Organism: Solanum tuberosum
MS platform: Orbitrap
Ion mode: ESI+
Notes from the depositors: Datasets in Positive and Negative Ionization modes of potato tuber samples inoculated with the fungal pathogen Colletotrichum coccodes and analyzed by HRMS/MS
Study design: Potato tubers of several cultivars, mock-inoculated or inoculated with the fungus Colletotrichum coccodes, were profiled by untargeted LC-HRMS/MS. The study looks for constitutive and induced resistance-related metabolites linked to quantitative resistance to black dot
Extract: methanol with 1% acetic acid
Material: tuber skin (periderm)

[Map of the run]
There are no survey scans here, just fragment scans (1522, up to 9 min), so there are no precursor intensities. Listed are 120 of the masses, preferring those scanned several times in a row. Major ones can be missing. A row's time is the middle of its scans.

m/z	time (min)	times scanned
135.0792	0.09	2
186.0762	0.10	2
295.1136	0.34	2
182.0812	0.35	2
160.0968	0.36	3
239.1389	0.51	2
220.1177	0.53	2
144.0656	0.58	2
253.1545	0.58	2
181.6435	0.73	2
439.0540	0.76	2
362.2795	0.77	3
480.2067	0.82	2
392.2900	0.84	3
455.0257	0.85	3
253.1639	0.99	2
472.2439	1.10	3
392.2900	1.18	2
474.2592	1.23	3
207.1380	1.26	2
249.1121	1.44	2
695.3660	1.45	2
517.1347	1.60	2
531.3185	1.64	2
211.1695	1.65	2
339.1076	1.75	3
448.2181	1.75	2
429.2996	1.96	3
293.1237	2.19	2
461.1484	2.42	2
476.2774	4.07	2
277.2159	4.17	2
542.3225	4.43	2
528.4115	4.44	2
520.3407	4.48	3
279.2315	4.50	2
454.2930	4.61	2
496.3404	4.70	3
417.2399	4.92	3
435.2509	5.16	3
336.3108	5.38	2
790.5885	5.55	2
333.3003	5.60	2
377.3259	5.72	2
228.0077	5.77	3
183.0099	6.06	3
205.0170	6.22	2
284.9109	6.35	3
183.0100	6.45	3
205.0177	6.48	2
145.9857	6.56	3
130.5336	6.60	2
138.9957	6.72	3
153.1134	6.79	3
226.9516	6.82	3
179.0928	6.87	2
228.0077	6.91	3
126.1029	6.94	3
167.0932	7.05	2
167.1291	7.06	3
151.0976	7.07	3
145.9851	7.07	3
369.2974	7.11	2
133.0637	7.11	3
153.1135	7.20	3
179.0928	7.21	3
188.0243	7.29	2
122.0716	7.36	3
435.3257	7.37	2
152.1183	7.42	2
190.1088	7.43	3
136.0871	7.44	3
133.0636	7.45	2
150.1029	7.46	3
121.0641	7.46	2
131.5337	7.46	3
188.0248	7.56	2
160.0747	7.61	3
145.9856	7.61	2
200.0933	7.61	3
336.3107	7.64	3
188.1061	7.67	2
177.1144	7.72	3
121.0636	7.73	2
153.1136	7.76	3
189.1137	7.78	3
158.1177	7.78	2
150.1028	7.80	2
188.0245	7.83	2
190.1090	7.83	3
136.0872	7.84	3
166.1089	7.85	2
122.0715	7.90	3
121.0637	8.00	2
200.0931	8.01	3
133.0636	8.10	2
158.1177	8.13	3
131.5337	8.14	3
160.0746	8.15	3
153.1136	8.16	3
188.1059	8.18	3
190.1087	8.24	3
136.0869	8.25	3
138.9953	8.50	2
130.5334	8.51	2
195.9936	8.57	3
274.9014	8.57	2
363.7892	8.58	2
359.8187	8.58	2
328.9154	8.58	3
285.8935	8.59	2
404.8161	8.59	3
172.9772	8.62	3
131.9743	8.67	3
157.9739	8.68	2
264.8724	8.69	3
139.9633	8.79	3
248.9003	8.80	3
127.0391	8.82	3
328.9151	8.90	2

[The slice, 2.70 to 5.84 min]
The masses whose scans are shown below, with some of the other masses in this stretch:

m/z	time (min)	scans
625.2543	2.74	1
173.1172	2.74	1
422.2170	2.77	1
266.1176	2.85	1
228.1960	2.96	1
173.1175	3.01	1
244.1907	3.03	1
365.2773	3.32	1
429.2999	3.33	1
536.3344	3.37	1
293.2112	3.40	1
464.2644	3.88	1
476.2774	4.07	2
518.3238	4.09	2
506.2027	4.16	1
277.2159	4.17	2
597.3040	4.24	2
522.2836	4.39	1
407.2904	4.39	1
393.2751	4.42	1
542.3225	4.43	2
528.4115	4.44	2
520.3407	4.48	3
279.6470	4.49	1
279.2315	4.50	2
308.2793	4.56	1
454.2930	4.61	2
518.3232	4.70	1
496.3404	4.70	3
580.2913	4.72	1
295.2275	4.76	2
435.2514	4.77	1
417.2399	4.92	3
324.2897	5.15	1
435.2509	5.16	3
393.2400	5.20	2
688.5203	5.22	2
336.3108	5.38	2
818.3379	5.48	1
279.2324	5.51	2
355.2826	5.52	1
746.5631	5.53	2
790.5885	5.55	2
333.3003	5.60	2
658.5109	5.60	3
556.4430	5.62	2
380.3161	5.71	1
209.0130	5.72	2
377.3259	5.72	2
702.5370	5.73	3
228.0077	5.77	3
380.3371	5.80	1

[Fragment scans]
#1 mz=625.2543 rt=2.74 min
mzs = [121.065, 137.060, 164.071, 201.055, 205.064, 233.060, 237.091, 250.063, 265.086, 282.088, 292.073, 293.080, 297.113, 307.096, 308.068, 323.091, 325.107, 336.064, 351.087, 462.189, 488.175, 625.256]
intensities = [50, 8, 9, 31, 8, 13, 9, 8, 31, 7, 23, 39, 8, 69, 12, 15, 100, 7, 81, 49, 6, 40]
Grossamide or its isomer, COc1cc(C2Oc3c(OC)cc(C=CC(=O)NCCc4ccc(O)cc4)cc3C2C(=O)NCCc2ccc(O)cc2)ccc1O or a close isomer (C36H36N2O8, [M+H]+). Class: 2-arylbenzofuran flavonoids.
Assigned peaks:
  121.065 = C8H9O+
  137.060 = C8H9O2+
  164.071 = C9H10NO2+
  201.055 = C12H9O3+
  205.064 = C15H9O+
  233.060 = C16H9O2+
  237.091 = C16H13O2+
  265.086 = C17H13O3+
  292.073 = C18H12O4+•
  293.080 = C18H13O4+
  297.113 = C18H17O4+
  307.096 = C19H15O4+
  308.068 = C18H12O5+•
  323.091 = C19H15O5+
  325.107 = C19H17O5+
  351.087 = C20H15O6+
  625.256 = C36H37N2O8+ (precursor)
Candidates for C36H36N2O8 [M+H]+, with the chance of each:
  Grossamide or its isomer, COc1cc(C2Oc3c(OC)cc(C=CC(=O)NCCc4ccc(O)cc4)cc3C2C(=O)NCCc2ccc(O)cc2)ccc1O: 50%
  COc1cc(C=C(Oc2ccc(C=CC(=O)NCCc3ccc(O)cc3)cc2OC)C(=O)NCCc2ccc(O)cc2)ccc1O: 3%
  other: 47%

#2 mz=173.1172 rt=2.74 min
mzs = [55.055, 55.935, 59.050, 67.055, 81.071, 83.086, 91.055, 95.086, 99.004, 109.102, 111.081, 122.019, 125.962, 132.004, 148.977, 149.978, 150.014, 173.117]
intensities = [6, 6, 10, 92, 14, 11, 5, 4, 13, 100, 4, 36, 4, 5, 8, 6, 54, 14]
C9H17O3+; most likely C9H16O3 as [M+H]+. No structure assigned.
Assigned peaks:
  55.055 = C4H7+
  59.050 = C3H7O+
  67.055 = C5H7+
  81.071 = C6H9+ (C3H8O3 lost)
  83.086 = C6H11+ (C3H6O3 lost)
  91.055 = C7H7+
  95.086 = C7H11+ (C2H6O3 lost)
  109.102 = C8H13+ (CH2O2 + H2O lost)
  111.081 = C7H11O+ (C2H6O2 lost)
  173.117 = C9H17O3+ (precursor)
Candidates for C9H16O3 [M+H]+, with the chance of each:
  FA 9:1+1O, O=CCCCCCCCC(=O)O: 11%
  other: 89%

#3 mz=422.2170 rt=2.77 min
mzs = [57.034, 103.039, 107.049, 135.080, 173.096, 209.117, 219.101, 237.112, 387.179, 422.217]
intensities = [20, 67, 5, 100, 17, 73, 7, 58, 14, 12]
C22H32NO7+; most likely C22H28O7 as [M+NH4]+. No structure assigned. Class: Benzene and substituted derivatives.
Assigned peaks:
  57.034 = C3H5O+
  103.039 = C4H7O3+
  107.049 = C7H7O+
  135.080 = C9H11O+
  173.096 = C12H13O+
  209.117 = C12H17O3+
  219.101 = C13H15O3+
  237.112 = C13H17O4+
  387.179 = C22H27O6+ (H2O + NH3 lost)
  422.217 = C22H32NO7+ (precursor)
Candidates for C22H28O7 [M+NH4]+, with the chance of each:
  CC(C)(c1ccc(OCC(O)CO)cc1)c1ccc(OCC(O)COC=O)cc1 (in silico): 19%
  CC(C)(c1ccc(OCC(O)CO)cc1)c1ccc(OCC(CO)OC=O)cc1 (in silico): 3%
  other: 78%

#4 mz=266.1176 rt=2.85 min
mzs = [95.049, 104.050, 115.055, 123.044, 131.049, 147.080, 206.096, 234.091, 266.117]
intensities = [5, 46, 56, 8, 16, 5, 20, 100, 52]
Ion formula C17H16NO2+; adduct and structure open.
Assigned peaks:
  95.049 = C6H7O+
  104.050 = C7H6N+
  115.055 = C9H7+
  123.044 = C7H7O2+
  131.049 = C9H7O+
  147.080 = C10H11O+
  206.096 = C15H12N+ (C2H4O2 lost)
  234.091 = C16H12NO+ (CH4O lost)
  266.117 = C17H16NO2+ (precursor)

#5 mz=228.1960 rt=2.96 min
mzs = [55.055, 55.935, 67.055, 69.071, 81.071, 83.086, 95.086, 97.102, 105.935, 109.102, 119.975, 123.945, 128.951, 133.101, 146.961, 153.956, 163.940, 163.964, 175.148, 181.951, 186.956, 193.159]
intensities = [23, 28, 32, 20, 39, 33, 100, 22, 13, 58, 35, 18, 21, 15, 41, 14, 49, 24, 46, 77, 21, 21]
Ion formula C13H26NO2+; adduct and structure open.
Assigned peaks:
  55.055 = C4H7+
  67.055 = C5H7+
  69.071 = C5H9+
  81.071 = C6H9+
  83.086 = C6H11+
  95.086 = C7H11+
  97.102 = C7H13+
  109.102 = C8H13+
  133.101 = C10H13+
  175.148 = C13H19+ (2 H2O + NH3 lost)
  193.159 = C13H21O+ (H2O + NH3 lost)

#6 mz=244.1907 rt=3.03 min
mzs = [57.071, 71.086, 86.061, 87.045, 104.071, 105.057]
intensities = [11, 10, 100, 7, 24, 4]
Neutral formula C13H25NO3 ([M+H]+); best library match C9:0 GABA, SMILES CCCCCCCCC(=O)NCCCC(=O)O. A positional isomer or stereoisomer could give the same spectrum.
Assigned peaks:
  57.071 = C4H9+ (piece *CCCC)
  71.086 = C5H11+ (piece *CCCCC)
  86.061 = C4H8NO+
  87.045 = C4H7O2+ (piece *CCCC(=O)O)
  104.071 = C4H10NO2+ (piece *NCCCC(=O)O)

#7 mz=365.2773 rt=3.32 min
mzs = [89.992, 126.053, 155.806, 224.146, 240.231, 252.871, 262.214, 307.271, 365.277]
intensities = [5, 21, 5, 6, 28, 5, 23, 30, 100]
Lauramidopropyl betaine, CCCCCCCCCCCC(=O)NCCC[N+](C)(C)CC(=O)[O-] or a close isomer (C19H38N2O3, [M+Na]+). Class: Carboxylic acids and derivatives.
Assigned peaks:
  126.053 = C4H9NNaO2+
  240.231 = C15H30NO+
  262.214 = C15H29NNaO+
  307.271 = C17H36N2NaO+ (C2H2O2 lost)
  365.277 = C19H38N2NaO3+ (precursor)

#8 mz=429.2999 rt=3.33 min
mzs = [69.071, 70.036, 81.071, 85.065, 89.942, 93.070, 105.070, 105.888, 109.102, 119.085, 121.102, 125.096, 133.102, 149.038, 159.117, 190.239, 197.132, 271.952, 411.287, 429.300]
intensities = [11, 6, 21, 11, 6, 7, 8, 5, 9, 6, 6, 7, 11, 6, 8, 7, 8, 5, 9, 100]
Ion formula C27H41O4+; adduct and structure open.
Assigned peaks:
  69.071 = C5H9+
  81.071 = C6H9+
  85.065 = C5H9O+
  93.070 = C7H9+
  105.070 = C8H9+
  109.102 = C8H13+
  119.085 = C9H11+
  121.102 = C9H13+
  125.096 = C8H13O+
  133.102 = C10H13+
  159.117 = C12H15+
  197.132 = C15H17+
  429.300 = C27H41O4+ (precursor)

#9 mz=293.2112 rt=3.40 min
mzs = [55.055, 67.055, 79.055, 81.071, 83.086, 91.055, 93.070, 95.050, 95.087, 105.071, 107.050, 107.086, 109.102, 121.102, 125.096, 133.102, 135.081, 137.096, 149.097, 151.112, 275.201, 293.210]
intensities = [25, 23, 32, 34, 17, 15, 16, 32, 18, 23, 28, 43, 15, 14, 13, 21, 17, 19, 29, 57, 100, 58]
Ion formula C18H29O3+; adduct and structure open. Class: Fatty Acyls.
Assigned peaks:
  55.055 = C4H7+
  67.055 = C5H7+
  79.055 = C6H7+
  81.071 = C6H9+
  83.086 = C6H11+
  91.055 = C7H7+
  93.070 = C7H9+
  95.050 = C6H7O+
  95.087 = C7H11+
  105.071 = C8H9+
  107.050 = C7H7O+
  107.086 = C8H11+
  109.102 = C8H13+
  121.102 = C9H13+
  125.096 = C8H13O+
  133.102 = C10H13+
  135.081 = C9H11O+
  137.096 = C9H13O+
  149.097 = C10H13O+
  151.112 = C10H15O+
  275.201 = C18H27O2+ (H2O lost)
  293.210 = C18H29O3+ (precursor)

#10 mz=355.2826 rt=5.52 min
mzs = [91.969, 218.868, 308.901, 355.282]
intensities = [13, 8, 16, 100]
Ion formula C19H40NaO4+; adduct and structure open. This ion alone may not settle the call.

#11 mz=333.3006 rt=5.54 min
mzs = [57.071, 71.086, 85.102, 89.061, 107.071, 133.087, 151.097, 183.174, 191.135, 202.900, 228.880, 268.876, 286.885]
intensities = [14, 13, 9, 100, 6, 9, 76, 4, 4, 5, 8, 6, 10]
Tentatively 2-[2-(2-tridecoxyethoxy)ethoxy]ethanol, CCCCCCCCCCCCCOCCOCCOCCO or a related isomer (C19H40O4, [M+H]+). Class: Organooxygen compounds.
Assigned peaks:
  57.071 = C4H9+
  71.086 = C5H11+
  85.102 = C6H13+
  107.071 = C4H11O3+
  151.097 = C6H15O4+
  183.174 = C12H23O+

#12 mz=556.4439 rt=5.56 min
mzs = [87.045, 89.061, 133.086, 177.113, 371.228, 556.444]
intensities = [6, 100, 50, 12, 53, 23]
Likely Octaethylene glycol monododecyl ether, CCCCCCCCCCCCOCCOCCOCCOCCOCCOCCOCCOCCO or a close isomer (C28H58O9, [M+NH4]+). Class: Organooxygen compounds.
Assigned peaks:
  87.045 = C4H7O2+
  89.061 = C4H9O2+
  133.086 = C6H13O3+
  177.113 = C8H17O4+
  371.228 = C16H35O9+
  556.444 = C28H62NO9+ (precursor)

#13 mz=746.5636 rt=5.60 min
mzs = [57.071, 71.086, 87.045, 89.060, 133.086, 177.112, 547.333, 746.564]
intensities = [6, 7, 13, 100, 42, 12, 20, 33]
Best ion formula, uncertain: C37H80NO13+. Class: Organooxygen compounds.
Assigned peaks:
  57.071 = C4H9+
  71.086 = C5H11+
  87.045 = C4H7O2+
  89.060 = C4H9O2+
  133.086 = C6H13O3+
  177.112 = C8H17O4+
  547.333 = C24H51O13+
  746.564 = C37H80NO13+ (precursor)
Candidates for C37H76O13 [M+NH4]+, with the chance of each:
  CCCCCCCCCCCCCOCCOCCOCCOCCOCCOCCOCCOCCOCCOCCOCCOCCO: 16%
  CCCCCCCCCCCC(C)OCCOCCOCCOCCOCCOCCOCCOCCOCCOCCOCCOCCO (in silico): 6%
  other: 78%

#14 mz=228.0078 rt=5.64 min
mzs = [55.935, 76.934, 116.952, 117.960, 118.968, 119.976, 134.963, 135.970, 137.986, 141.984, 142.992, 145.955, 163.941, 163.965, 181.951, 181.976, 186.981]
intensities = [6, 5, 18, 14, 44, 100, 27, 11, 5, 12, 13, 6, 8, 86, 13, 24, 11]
Reads as inorganic or metal-containing ion.

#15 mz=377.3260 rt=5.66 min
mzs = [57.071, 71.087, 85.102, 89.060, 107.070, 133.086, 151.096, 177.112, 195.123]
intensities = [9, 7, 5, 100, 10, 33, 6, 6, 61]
Tentatively 2-[2-[2-(2-tridecoxyethoxy)ethoxy]ethoxy]ethanol, CCCCCCCCCCCCCOCCOCCOCCOCCO or a related isomer (C21H44O5, [M+H]+). Class: Organooxygen compounds.
Assigned peaks:
  57.071 = C4H9+
  71.087 = C5H11+
  85.102 = C6H13+
  107.070 = C4H11O3+
  151.096 = C6H15O4+
  195.123 = C8H19O5+

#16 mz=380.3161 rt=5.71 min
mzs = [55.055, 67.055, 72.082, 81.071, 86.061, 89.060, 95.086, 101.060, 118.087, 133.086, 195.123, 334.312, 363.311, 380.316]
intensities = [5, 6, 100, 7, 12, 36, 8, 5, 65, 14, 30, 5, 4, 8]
C23H42NO3+; most likely C23H41NO3 as [M+H]+. No structure assigned. Class: Carboxylic acids and derivatives.
Assigned peaks:
  55.055 = C4H7+
  67.055 = C5H7+
  72.082 = C4H10N+
  81.071 = C6H9+
  86.061 = C4H8NO+
  95.086 = C7H11+
  101.060 = C5H9O2+
  118.087 = C5H12NO2+
  334.312 = C22H40NO+ (CH2O2 lost)
  380.316 = C23H42NO3+ (precursor)

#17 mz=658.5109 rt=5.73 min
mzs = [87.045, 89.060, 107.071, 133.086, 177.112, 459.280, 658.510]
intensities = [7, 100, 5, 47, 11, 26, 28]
C33H72NO11+; most likely C33H68O11 as [M+NH4]+. No structure assigned. Class: Organooxygen compounds.
Assigned peaks:
  87.045 = C4H7O2+
  89.060 = C4H9O2+
  107.071 = C4H11O3+
  133.086 = C6H13O3+
  177.112 = C8H17O4+
  459.280 = C20H43O11+
  658.510 = C33H72NO11+ (precursor)
Candidates for C33H68O11 [M+NH4]+, with the chance of each:
  C13-Alcohol-10-ethoxylate, CCCCCCCCCCCCCOCCOCCOCCOCCOCCOCCOCCOCCOCCOCCO: 23%
  CCCCCCCCCCCC(C)OCCOCCOCCOCCOCCOCCOCCOCCOCCOCCO: 20%
  CC(C)CCCCCCCCCCOCCOCCOCCOCCOCCOCCOCCOCCOCCOCCO: 5%
  other: 52%

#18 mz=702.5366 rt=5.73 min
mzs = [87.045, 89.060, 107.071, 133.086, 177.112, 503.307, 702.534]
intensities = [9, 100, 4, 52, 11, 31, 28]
C35H76NO12+; most likely C35H72O12 as [M+NH4]+. No structure assigned. Class: Organooxygen compounds.
Assigned peaks:
  87.045 = C4H7O2+
  89.060 = C4H9O2+
  107.071 = C4H11O3+
  133.086 = C6H13O3+
  177.112 = C8H17O4+
  503.307 = C22H47O12+
  702.534 = C35H76NO12+ (precursor)
Candidates for C35H72O12 [M+NH4]+, with the chance of each:
  CCCCCCCCCCCCCOCCOCCOCCOCCOCCOCCOCCOCCOCCOCCOCCO: 46%
  CC(C)CCCCCCCCCCOCCOCCOCCOCCOCCOCCOCCOCCOCCOCCOCCO: 4%
  other: 50%

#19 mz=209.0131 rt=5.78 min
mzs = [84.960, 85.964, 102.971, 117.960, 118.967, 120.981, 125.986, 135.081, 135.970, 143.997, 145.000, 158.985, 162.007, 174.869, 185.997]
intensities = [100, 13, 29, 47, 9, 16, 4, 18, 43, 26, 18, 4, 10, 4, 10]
Reads as inorganic or metal-containing ion.

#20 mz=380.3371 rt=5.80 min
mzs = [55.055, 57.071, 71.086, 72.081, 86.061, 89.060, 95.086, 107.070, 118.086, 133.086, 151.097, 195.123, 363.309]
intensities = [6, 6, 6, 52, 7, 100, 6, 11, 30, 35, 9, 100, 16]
Best ion formula, uncertain: C20H46NO5+.
Assigned peaks:
  55.055 = C4H7+
  57.071 = C4H9+
  71.086 = C5H11+
  95.086 = C7H11+
  107.070 = C4H11O3+
  151.097 = C6H15O4+
  195.123 = C8H19O5+
  363.309 = C20H43O5+ (NH3 lost)

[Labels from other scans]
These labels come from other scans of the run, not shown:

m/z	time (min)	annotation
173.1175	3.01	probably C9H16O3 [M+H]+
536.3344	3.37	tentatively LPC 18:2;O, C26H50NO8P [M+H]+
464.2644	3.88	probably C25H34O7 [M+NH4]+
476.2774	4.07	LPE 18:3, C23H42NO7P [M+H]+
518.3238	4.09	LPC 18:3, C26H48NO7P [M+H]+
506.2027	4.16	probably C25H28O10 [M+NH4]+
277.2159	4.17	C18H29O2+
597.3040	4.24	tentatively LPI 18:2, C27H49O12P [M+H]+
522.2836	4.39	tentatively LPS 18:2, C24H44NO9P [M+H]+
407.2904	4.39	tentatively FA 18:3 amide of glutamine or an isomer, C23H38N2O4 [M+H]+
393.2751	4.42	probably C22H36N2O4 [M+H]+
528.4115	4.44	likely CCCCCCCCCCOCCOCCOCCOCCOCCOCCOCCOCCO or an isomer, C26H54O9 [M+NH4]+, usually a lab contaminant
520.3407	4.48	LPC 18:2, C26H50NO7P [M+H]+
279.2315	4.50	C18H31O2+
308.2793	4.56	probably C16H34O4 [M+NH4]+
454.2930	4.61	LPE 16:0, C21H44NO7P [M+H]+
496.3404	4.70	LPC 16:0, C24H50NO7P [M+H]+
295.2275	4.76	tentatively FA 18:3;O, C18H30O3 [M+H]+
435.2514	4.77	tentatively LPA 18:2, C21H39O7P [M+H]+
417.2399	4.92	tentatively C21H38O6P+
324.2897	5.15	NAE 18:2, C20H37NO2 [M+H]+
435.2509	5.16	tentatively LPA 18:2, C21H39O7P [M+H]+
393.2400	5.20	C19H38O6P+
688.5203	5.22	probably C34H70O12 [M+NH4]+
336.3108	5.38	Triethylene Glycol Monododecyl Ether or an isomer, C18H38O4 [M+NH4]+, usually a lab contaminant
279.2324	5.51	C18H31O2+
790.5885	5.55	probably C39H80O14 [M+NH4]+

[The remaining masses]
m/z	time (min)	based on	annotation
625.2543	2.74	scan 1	Grossamide or its isomer, C36H36N2O8 [M+H]+
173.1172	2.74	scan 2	probably C9H16O3 [M+H]+
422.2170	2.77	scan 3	probably C22H28O7 [M+NH4]+
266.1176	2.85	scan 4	C17H16NO2+
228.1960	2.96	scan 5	C13H26NO2+
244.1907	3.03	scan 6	putatively C9:0 GABA, C13H25NO3 [M+H]+
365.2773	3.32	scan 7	Lauramidopropyl betaine or an isomer, C19H38N2O3 [M+Na]+, usually a lab contaminant
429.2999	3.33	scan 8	C27H41O4+
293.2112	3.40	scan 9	C18H29O3+
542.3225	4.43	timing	probably [M+Na]+ of the molecule that gives 520.3407 (LPC 18:2)
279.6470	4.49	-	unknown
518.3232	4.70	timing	probably [M+Na]+ of the molecule that gives 496.3404 (LPC 16:0)
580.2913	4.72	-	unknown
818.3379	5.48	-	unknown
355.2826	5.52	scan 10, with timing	probably [M+Na]+ of the molecule that gives 333.3003 (tentatively 2-[2-(2-tridecoxyethoxy)ethoxy]ethanol or an isomer), usually a lab contaminant
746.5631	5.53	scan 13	tentatively C37H80NO13+
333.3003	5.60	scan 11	tentatively 2-[2-(2-tridecoxyethoxy)ethoxy]ethanol or an isomer, C19H40O4 [M+H]+, usually a lab contaminant
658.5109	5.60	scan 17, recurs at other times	probably C33H68O11 [M+NH4]+ (perhaps background, or a peak's tail)
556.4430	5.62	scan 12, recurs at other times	likely Octaethylene glycol monododecyl ether or an isomer, C28H58O9 [M+NH4]+, usually a lab contaminant (perhaps background, or a peak's tail)
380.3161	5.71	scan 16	probably C23H41NO3 [M+H]+
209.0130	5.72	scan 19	probably an inorganic or metal-containing ion
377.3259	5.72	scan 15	tentatively 2-[2-[2-(2-tridecoxyethoxy)ethoxy]ethoxy]ethanol or an isomer, C21H44O5 [M+H]+, usually a lab contaminant
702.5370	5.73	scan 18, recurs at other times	probably C35H72O12 [M+NH4]+ (perhaps background, or a peak's tail)
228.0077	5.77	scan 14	probably an inorganic or metal-containing ion
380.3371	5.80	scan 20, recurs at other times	tentatively C20H46NO5+ (perhaps background, or a peak's tail)

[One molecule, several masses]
- At 4.48 min, 2 masses probably come from one molecule, LPC 18:2 (C26H50NO7P): 520.3407 [M+H]+ and 542.3225 [M+Na]+.
- At 4.70 min, 2 masses probably come from one molecule, LPC 16:0 (C24H50NO7P): 496.3404 [M+H]+ and 518.3232 [M+Na]+.
- At 5.60 min, 2 masses probably come from one molecule, tentatively 2-[2-(2-tridecoxyethoxy)ethoxy]ethanol or an isomer (C19H40O4), usually a lab contaminant: 333.3003 [M+H]+ and 355.2826 [M+Na]+.